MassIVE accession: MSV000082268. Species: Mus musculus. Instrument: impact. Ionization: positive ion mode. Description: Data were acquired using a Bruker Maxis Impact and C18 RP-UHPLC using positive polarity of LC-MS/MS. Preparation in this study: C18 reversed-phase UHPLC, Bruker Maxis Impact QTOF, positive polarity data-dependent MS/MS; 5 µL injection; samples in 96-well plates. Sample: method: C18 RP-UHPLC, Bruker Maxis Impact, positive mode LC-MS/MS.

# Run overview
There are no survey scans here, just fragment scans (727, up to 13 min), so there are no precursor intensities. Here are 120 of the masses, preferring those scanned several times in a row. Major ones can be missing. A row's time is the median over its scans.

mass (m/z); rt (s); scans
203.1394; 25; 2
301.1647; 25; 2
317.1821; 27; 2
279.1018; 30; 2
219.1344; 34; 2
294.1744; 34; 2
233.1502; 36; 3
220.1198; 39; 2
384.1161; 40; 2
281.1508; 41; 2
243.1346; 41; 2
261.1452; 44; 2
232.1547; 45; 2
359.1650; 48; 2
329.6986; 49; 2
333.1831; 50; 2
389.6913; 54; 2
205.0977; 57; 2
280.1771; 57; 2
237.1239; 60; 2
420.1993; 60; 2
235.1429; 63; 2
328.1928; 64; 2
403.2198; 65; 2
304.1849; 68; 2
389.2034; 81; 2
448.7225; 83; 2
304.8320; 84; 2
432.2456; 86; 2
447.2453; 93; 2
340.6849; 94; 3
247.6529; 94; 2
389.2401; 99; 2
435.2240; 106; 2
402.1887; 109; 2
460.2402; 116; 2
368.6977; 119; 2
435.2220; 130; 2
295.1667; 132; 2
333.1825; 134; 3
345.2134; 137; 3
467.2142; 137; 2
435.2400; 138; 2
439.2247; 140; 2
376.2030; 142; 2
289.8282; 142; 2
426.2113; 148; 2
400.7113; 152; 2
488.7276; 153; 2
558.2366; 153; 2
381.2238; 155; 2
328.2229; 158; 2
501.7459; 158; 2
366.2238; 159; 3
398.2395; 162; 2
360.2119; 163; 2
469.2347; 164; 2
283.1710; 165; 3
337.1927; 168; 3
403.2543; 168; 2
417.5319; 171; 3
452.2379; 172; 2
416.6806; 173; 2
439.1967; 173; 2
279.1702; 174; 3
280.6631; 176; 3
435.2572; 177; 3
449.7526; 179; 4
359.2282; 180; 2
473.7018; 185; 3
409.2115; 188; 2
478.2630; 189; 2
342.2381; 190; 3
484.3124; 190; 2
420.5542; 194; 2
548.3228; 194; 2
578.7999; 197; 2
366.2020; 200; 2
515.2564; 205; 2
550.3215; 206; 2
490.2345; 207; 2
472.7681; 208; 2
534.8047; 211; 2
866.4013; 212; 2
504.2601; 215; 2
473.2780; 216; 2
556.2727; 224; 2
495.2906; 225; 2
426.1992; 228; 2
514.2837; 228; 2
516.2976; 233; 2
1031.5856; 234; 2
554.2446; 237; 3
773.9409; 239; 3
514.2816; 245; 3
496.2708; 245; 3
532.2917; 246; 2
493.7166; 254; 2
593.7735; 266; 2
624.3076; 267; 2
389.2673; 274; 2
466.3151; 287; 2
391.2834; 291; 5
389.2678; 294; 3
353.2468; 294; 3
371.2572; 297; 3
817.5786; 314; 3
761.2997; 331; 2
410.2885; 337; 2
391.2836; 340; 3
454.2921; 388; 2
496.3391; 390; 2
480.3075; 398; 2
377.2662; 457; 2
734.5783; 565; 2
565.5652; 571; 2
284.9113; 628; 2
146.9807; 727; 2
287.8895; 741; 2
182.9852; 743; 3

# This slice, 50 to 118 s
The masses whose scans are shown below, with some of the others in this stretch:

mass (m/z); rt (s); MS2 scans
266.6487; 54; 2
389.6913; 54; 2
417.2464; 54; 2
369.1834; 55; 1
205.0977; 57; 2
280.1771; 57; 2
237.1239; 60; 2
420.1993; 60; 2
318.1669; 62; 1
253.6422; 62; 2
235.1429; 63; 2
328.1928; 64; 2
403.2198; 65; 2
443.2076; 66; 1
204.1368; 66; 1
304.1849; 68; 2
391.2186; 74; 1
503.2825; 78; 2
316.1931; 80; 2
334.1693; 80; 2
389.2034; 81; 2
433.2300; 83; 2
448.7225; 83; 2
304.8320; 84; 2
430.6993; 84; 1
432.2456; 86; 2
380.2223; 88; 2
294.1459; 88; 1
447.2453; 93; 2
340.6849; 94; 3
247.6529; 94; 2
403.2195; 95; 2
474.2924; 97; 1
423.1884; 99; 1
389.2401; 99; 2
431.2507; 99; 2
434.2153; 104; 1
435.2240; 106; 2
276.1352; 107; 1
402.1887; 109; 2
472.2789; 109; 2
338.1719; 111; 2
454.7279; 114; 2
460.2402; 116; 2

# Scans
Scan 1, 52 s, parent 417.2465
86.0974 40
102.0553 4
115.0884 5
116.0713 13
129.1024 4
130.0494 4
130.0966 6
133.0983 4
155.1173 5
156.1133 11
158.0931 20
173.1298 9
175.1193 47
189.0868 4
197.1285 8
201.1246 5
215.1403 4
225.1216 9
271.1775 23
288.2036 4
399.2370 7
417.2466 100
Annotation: Likely formula C17H32N6O6 ([M+H]+, ion C17H33N6O6+). Class: Polypeptides.
Peaks: 86.0974 C5H12N+; 102.0553 C4H8NO2+; 116.0713 C5H10NO2+; 130.0494 C5H8NO3+; 130.0966 C5H12N3O+; 155.1173 C8H15N2O+; 156.1133 C7H14N3O+; 175.1193 C6H15N4O2+; 197.1285 C10H17N2O2+; 201.1246 C12H15N3+•; 288.2036 C12H26N5O3+; 399.2370 C17H31N6O5+ (H2O lost); 417.2466 precursor

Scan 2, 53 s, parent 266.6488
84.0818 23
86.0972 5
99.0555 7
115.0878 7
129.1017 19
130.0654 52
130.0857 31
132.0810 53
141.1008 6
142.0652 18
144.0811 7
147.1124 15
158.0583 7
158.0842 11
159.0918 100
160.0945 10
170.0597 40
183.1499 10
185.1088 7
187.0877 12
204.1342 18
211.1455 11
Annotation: No confident formula. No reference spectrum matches.

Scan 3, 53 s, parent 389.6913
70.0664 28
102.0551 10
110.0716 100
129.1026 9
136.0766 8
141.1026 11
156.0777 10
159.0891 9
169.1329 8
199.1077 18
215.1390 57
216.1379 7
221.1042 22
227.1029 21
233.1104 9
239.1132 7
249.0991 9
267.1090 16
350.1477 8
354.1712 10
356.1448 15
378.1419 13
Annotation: By mass alone: 141.1026 C7H13N2O+, 102.0551 C4H8NO2+. No confident formula. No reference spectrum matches.

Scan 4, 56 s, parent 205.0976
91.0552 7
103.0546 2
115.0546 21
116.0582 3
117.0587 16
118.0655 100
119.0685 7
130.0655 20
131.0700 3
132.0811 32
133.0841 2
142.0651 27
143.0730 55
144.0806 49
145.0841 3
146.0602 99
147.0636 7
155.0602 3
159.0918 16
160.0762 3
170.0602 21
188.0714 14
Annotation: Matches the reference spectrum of Tryptophan. Formula C11H12N2O2, ion [M+H]+, structure NC(Cc1c[nH]c2ccccc12)C(=O)O.
Peaks: 91.0552 C7H7+; 115.0546 C9H7+ (C2H6N2O2 lost); 118.0655 C8H8N+ (*c1c[nH]c2ccccc12); 130.0655 C9H8N+ indolylmethyl (quinolinium); 132.0811 C9H10N+ (*Cc1c[nH]c2ccccc12); 142.0651 C10H8N+ (CH5NO2 lost); 143.0730 C10H9N+•; 144.0806 C10H10N+ (CH3NO2 lost); 146.0602 C9H8NO+ (C2H5NO lost); 159.0918 C10H11N2+ tryptophan immonium; 170.0602 C11H8NO+ (H2O + NH3 lost); 188.0714 C11H10NO2+ (NH3 lost)

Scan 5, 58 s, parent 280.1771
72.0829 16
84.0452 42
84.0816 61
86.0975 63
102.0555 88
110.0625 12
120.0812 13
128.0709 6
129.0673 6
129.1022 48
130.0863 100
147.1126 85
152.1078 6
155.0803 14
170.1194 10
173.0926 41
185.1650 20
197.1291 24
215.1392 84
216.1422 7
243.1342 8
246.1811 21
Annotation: By mass alone: 102.0555 C4H8NO2+, 86.0975 C5H12N+, 84.0816 C5H10N+. Often a marker: 86.0975 (leucine or isoleucine immonium), 84.0816 (lysine or pipecolate immonium); isomers are possible. No confident formula. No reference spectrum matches.

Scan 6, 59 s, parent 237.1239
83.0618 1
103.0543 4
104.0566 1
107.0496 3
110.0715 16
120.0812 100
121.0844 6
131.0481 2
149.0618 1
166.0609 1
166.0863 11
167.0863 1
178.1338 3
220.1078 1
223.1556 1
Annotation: Likely formula C12H16N2O3 ([M+H]+, ion C12H17N2O3+).
Peaks: 166.0863 C9H12NO2+ (C3H5NO lost)

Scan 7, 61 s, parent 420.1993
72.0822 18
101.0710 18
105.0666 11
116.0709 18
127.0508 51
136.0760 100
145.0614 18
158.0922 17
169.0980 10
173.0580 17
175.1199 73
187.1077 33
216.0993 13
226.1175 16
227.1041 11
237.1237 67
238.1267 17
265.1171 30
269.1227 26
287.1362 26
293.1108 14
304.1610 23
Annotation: By mass alone: 116.0709 C5H10NO2+, 101.0710 C4H9N2O+. No confident formula. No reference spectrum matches.

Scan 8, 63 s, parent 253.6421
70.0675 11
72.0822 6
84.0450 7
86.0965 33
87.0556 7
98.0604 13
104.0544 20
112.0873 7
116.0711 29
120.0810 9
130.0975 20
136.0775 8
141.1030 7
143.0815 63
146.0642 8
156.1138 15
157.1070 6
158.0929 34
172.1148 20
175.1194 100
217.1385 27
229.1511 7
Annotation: No confident formula. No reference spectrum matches.

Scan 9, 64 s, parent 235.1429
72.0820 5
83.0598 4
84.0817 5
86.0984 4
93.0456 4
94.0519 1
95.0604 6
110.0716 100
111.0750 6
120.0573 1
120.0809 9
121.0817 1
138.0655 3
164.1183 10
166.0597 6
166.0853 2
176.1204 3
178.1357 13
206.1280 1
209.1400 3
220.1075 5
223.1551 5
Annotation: By mass alone: 95.0604 C5H7N2+. Candidate ion formulas, none certain: C13H19N2O2+ 0.34. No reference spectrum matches.

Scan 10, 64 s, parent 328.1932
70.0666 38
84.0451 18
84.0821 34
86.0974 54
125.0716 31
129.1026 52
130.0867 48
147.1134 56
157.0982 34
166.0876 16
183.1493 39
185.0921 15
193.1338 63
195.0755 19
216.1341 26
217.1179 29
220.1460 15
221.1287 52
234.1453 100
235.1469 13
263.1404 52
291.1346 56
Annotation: By mass alone: 130.0867 C6H12NO2+, 125.0716 C6H9N2O+, 86.0974 C5H12N+, 84.0451 C4H6NO+. Often a marker: 86.0974 (leucine or isoleucine immonium), 84.0451 (glutamate or glutamine fragment); isomers are possible. No confident formula. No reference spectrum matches.

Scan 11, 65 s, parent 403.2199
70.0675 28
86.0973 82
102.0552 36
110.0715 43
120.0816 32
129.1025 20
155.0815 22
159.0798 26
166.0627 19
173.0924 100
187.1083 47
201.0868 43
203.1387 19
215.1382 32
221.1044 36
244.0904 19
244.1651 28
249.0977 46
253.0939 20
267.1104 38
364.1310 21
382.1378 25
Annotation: Likely formula C17H30N4O7 ([M+H]+, ion C17H31N4O7+). Class: Polypeptides.
Peaks: 86.0973 C5H12N+; 102.0552 C4H8NO2+; 110.0715 C5H8N3+; 155.0815 C7H11N2O2+; 159.0798 C11H11O+; 166.0627 C9H10O3+•; 173.0924 C7H13N2O3+; 187.1083 C8H15N2O3+; 201.0868 C8H13N2O4+; 203.1387 C9H19N2O3+; 215.1382 C10H19N2O3+; 244.1651 C11H22N3O3+; 249.0977 C10H17O7+; 253.0939 C12H15NO5+•; 267.1104 C13H17NO5+•

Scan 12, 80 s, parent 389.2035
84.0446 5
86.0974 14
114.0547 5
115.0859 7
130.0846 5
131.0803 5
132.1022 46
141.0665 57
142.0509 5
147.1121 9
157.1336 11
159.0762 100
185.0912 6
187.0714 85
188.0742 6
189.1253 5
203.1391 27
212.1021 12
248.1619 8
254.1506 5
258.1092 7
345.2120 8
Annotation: Likely formula C16H28N4O7 ([M+H]+, ion C16H29N4O7+).
Peaks: 84.0446 C4H6NO+; 86.0974 C5H12N+; 114.0547 C5H8NO2+; 115.0859 C5H11N2O+; 131.0803 C5H11N2O2+; 132.1022 C6H14NO2+; 141.0665 C6H9N2O2+; 157.1336 C8H17N2O+; 159.0762 C6H11N2O3+; 185.0912 C8H13N2O3+; 187.0714 C7H11N2O4+; 203.1391 C9H19N2O3+; 212.1021 C9H14N3O3+; 254.1506 C12H20N3O3+; 345.2120 C15H29N4O5+ (CO2 lost)

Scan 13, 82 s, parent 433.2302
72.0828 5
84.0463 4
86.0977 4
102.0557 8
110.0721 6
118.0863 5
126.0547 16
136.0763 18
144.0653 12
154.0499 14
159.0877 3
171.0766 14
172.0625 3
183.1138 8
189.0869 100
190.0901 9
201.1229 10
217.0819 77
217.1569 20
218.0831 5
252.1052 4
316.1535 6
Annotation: Likely formula C18H32N4O8 ([M+H]+, ion C18H33N4O8+).
Structure candidates for C18H32N4O8 [M+H]+, most likely first: CC(C)C(NC(=O)C(NC(=O)C(CCC(=O)O)NC(=O)C(N)CO)C(C)C)C(=O)O (in silico) 18%; other 82%
Peaks: 102.0557 C4H8NO2+; 118.0863 C5H12NO2+; 126.0547 C6H8NO2+; 144.0653 C6H10NO3+; 154.0499 C7H8NO3+; 171.0766 C7H11N2O3+; 183.1138 C9H15N2O2+; 189.0869 C7H13N2O4+; 201.1229 C9H17N2O3+; 217.0819 C8H13N2O5+

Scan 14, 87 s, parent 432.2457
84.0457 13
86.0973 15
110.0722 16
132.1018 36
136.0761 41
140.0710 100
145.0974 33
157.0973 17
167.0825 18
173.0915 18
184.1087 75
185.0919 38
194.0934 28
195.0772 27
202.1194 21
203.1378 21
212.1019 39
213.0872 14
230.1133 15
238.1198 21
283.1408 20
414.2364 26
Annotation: Likely formula C18H33N5O7 ([M+H]+, ion C18H34N5O7+).
Structure candidates for C18H33N5O7 [M+H]+, most likely first: CC(C)CC(NC(=O)C(C)NC(=O)C(NC(=O)C(N)CCC(N)=O)C(C)O)C(=O)O (in silico) 9%; CCC(C)C(NC(=O)C(C)NC(=O)C(NC(=O)C(N)CCC(N)=O)C(C)O)C(=O)O (in silico) 5%; other 86%
Peaks: 86.0973 C5H12N+; 132.1018 C6H14NO2+; 140.0710 C7H10NO2+; 145.0974 C6H13N2O2+; 157.0973 C7H13N2O2+; 173.0915 C7H13N2O3+; 185.0919 C8H13N2O3+; 195.0772 C9H11N2O3+; 203.1378 C9H19N2O3+; 212.1019 C9H14N3O3+; 213.0872 C9H13N2O4+; 230.1133 C9H16N3O4+; 283.1408 C12H19N4O4+; 414.2364 C18H32N5O6+ (H2O lost)

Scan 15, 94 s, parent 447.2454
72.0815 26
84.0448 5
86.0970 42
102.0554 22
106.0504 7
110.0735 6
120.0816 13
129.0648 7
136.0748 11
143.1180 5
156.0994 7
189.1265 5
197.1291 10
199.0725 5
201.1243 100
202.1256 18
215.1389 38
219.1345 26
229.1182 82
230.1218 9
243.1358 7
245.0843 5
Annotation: Likely formula C19H34N4O8 ([M+H]+, ion C19H35N4O8+).
Structure candidates for C19H34N4O8 [M+H]+, most likely first: CC(C)CC(NC(=O)C(CCC(=O)O)NC(=O)C(N)C(C)C)C(=O)NC(CO)C(=O)O (in silico) 12%; CCC(C)C(NC(=O)C(CCC(=O)O)NC(=O)C(N)C(C)C)C(=O)NC(CO)C(=O)O (in silico) 5%; other 83%
Peaks: 72.0815 C4H10N+; 84.0448 C4H6NO+; 86.0970 C5H12N+; 102.0554 C4H8NO2+; 106.0504 C3H8NO3+; 129.0648 C5H9N2O2+; 143.1180 C7H15N2O+; 189.1265 C13H17O+; 197.1291 C10H17N2O2+; 201.1243 C9H17N2O3+; 215.1389 C10H19N2O3+; 219.1345 C9H19N2O4+; 229.1182 C10H17N2O4+

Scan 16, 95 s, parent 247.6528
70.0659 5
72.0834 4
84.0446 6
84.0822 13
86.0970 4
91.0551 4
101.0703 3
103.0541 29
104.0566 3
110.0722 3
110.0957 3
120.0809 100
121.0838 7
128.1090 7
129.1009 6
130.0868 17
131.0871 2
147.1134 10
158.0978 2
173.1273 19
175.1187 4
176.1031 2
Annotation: No confident formula. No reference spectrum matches.

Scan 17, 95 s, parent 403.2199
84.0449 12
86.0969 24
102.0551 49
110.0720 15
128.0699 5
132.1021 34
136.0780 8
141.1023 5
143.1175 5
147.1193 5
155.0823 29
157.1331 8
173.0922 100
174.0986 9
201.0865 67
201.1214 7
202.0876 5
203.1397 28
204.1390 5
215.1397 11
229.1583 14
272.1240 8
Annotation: Likely formula C17H30N4O7 ([M+H]+, ion C17H31N4O7+).
Peaks: 84.0449 C4H6NO+; 86.0969 C5H12N+; 102.0551 C4H8NO2+; 110.0720 C5H8N3+; 128.0699 C6H10NO2+; 132.1021 C6H14NO2+; 141.1023 C7H13N2O+; 143.1175 C7H15N2O+; 155.0823 C7H11N2O2+; 157.1331 C8H17N2O+; 173.0922 C7H13N2O3+; 201.0865 C8H13N2O4+; 203.1397 C9H19N2O3+; 204.1390 C13H18NO+; 215.1397 C10H19N2O3+; 272.1240 C11H18N3O5+

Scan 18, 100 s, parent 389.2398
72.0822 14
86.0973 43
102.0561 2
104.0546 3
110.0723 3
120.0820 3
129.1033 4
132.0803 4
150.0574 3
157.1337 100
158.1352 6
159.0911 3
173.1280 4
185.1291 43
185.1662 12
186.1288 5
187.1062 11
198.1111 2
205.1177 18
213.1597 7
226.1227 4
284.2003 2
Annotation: Likely formula C17H32N4O6 ([M+H]+, ion C17H33N4O6+).
Peaks: 86.0973 C5H12N+; 132.0803 C9H10N+; 157.1337 C8H17N2O+; 185.1291 C9H17N2O2+; 186.1288 C13H16N+; 187.1062 C8H15N2O3+; 205.1177 C8H17N2O4+; 213.1597 C11H21N2O2+

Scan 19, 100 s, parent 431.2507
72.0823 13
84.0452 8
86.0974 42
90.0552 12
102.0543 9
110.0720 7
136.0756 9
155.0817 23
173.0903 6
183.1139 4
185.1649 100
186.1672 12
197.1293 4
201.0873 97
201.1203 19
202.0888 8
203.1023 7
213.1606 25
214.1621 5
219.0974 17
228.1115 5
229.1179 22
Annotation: Likely formula C19H34N4O7 ([M+H]+, ion C19H35N4O7+).
Structure candidates for C19H34N4O7 [M+H]+, most likely first: CC(C)CC(N)C(=O)NC(C(=O)NC(CCC(=O)O)C(=O)NC(C)C(=O)O)C(C)C (in silico) 11%; CCC(C)C(N)C(=O)NC(C(=O)NC(CCC(=O)O)C(=O)NC(C)C(=O)O)C(C)C (in silico) 6%; other 83%
Peaks: 84.0452 C4H6NO+; 86.0974 C5H12N+; 90.0552 C3H8NO2+; 102.0543 C4H8NO2+; 110.0720 C5H8N3+; 155.0817 C7H11N2O2+; 185.1649 C10H21N2O+; 201.0873 C8H13N2O4+; 203.1023 C8H15N2O4+; 213.1606 C11H21N2O2+; 219.0974 C8H15N2O5+; 228.1115 C13H14N3O+; 229.1179 C10H17N2O4+

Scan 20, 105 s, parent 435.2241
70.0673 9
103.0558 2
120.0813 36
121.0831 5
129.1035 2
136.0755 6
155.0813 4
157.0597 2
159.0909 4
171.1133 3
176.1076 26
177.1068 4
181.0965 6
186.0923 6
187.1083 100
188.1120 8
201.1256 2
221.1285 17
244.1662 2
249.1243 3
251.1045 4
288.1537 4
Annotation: Likely formula C21H30N4O6 ([M+H]+, ion C21H31N4O6+).
Structure candidates for C21H30N4O6 [M+H]+, most likely first: CC(NC(=O)C1CCCN1C(=O)C(NC(=O)C(N)Cc1ccccc1)C(C)O)C(=O)O (in silico) 21%; other 79%
Peaks: 159.0909 C10H11N2+; 176.1076 C11H14NO+; 181.0965 C9H13N2O2+; 186.0923 C12H12NO+; 187.1083 C8H15N2O3+; 221.1285 C12H17N2O2+

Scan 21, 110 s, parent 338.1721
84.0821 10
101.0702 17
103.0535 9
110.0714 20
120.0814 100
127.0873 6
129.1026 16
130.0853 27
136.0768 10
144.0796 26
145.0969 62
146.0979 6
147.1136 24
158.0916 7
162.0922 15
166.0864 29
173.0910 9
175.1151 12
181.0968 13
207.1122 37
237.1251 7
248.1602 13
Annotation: Likely formula C16H23N3O5 ([M+H]+, ion C16H24N3O5+).
Peaks: 101.0702 C4H9N2O+; 103.0535 C8H7+; 110.0714 C5H8N3+; 127.0873 C6H11N2O+; 130.0853 C6H12NO2+; 144.0796 C10H10N+; 145.0969 C6H13N2O2+; 158.0916 C6H12N3O2+; 162.0922 C10H12NO+; 166.0864 C9H12NO2+; 173.0910 C7H13N2O3+; 181.0968 C9H13N2O2+; 207.1122 C11H15N2O2+

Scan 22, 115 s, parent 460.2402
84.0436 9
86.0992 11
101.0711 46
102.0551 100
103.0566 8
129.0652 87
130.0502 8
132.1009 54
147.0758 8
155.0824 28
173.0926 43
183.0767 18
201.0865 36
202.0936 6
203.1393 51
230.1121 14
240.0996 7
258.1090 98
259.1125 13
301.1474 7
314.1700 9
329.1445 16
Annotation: Likely formula C19H33N5O8 ([M+H]+, ion C19H34N5O8+). Class: Carboxylic acids and derivatives.
Peaks: 84.0436 C4H6NO+; 101.0711 C4H9N2O+; 102.0551 C4H8NO2+; 129.0652 C5H9N2O2+; 130.0502 C5H8NO3+; 132.1009 C6H14NO2+; 147.0758 C5H11N2O3+; 155.0824 C7H11N2O2+; 173.0926 C7H13N2O3+; 183.0767 C8H11N2O3+; 201.0865 C8H13N2O4+; 202.0936 C6H12N5O3+; 203.1393 C9H19N2O3+; 230.1121 C9H16N3O4+; 258.1090 C10H16N3O5+; 314.1700 C14H24N3O5+; 329.1445 C13H21N4O6+

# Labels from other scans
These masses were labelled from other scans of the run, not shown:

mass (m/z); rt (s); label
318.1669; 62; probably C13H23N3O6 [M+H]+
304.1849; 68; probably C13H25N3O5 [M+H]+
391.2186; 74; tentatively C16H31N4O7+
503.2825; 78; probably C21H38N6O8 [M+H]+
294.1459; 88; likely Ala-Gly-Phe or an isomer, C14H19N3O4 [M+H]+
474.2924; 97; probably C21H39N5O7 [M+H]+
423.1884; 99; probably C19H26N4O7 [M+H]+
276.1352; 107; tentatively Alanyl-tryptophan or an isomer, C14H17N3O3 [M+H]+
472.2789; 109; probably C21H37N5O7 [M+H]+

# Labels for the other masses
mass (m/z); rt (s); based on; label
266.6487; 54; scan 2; unlabelled
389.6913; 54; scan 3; unlabelled
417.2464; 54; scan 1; probably C17H32N6O6 [M+H]+
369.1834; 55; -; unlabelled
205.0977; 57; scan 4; putatively Tryptophan, C11H12N2O2 [M+H]+
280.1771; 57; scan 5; unlabelled
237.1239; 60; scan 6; probably C12H16N2O3 [M+H]+
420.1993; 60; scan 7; unlabelled
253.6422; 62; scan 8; unlabelled
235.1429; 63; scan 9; unlabelled
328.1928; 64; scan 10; unlabelled
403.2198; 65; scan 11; probably C17H30N4O7 [M+H]+
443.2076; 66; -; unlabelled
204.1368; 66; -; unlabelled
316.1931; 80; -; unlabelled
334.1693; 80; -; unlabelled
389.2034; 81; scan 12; probably C16H28N4O7 [M+H]+
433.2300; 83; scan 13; probably C18H32N4O8 [M+H]+
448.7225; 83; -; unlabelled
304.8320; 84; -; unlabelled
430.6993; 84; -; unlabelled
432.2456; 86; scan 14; probably C18H33N5O7 [M+H]+
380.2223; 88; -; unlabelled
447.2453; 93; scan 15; probably C19H34N4O8 [M+H]+
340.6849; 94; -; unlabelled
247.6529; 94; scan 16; unlabelled
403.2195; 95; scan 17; probably C17H30N4O7 [M+H]+
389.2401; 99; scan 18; probably C17H32N4O6 [M+H]+
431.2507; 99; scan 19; probably C19H34N4O7 [M+H]+
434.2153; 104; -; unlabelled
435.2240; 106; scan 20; probably C21H30N4O6 [M+H]+
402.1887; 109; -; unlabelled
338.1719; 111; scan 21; probably C16H23N3O5 [M+H]+
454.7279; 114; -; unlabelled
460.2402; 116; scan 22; probably C19H33N5O8 [M+H]+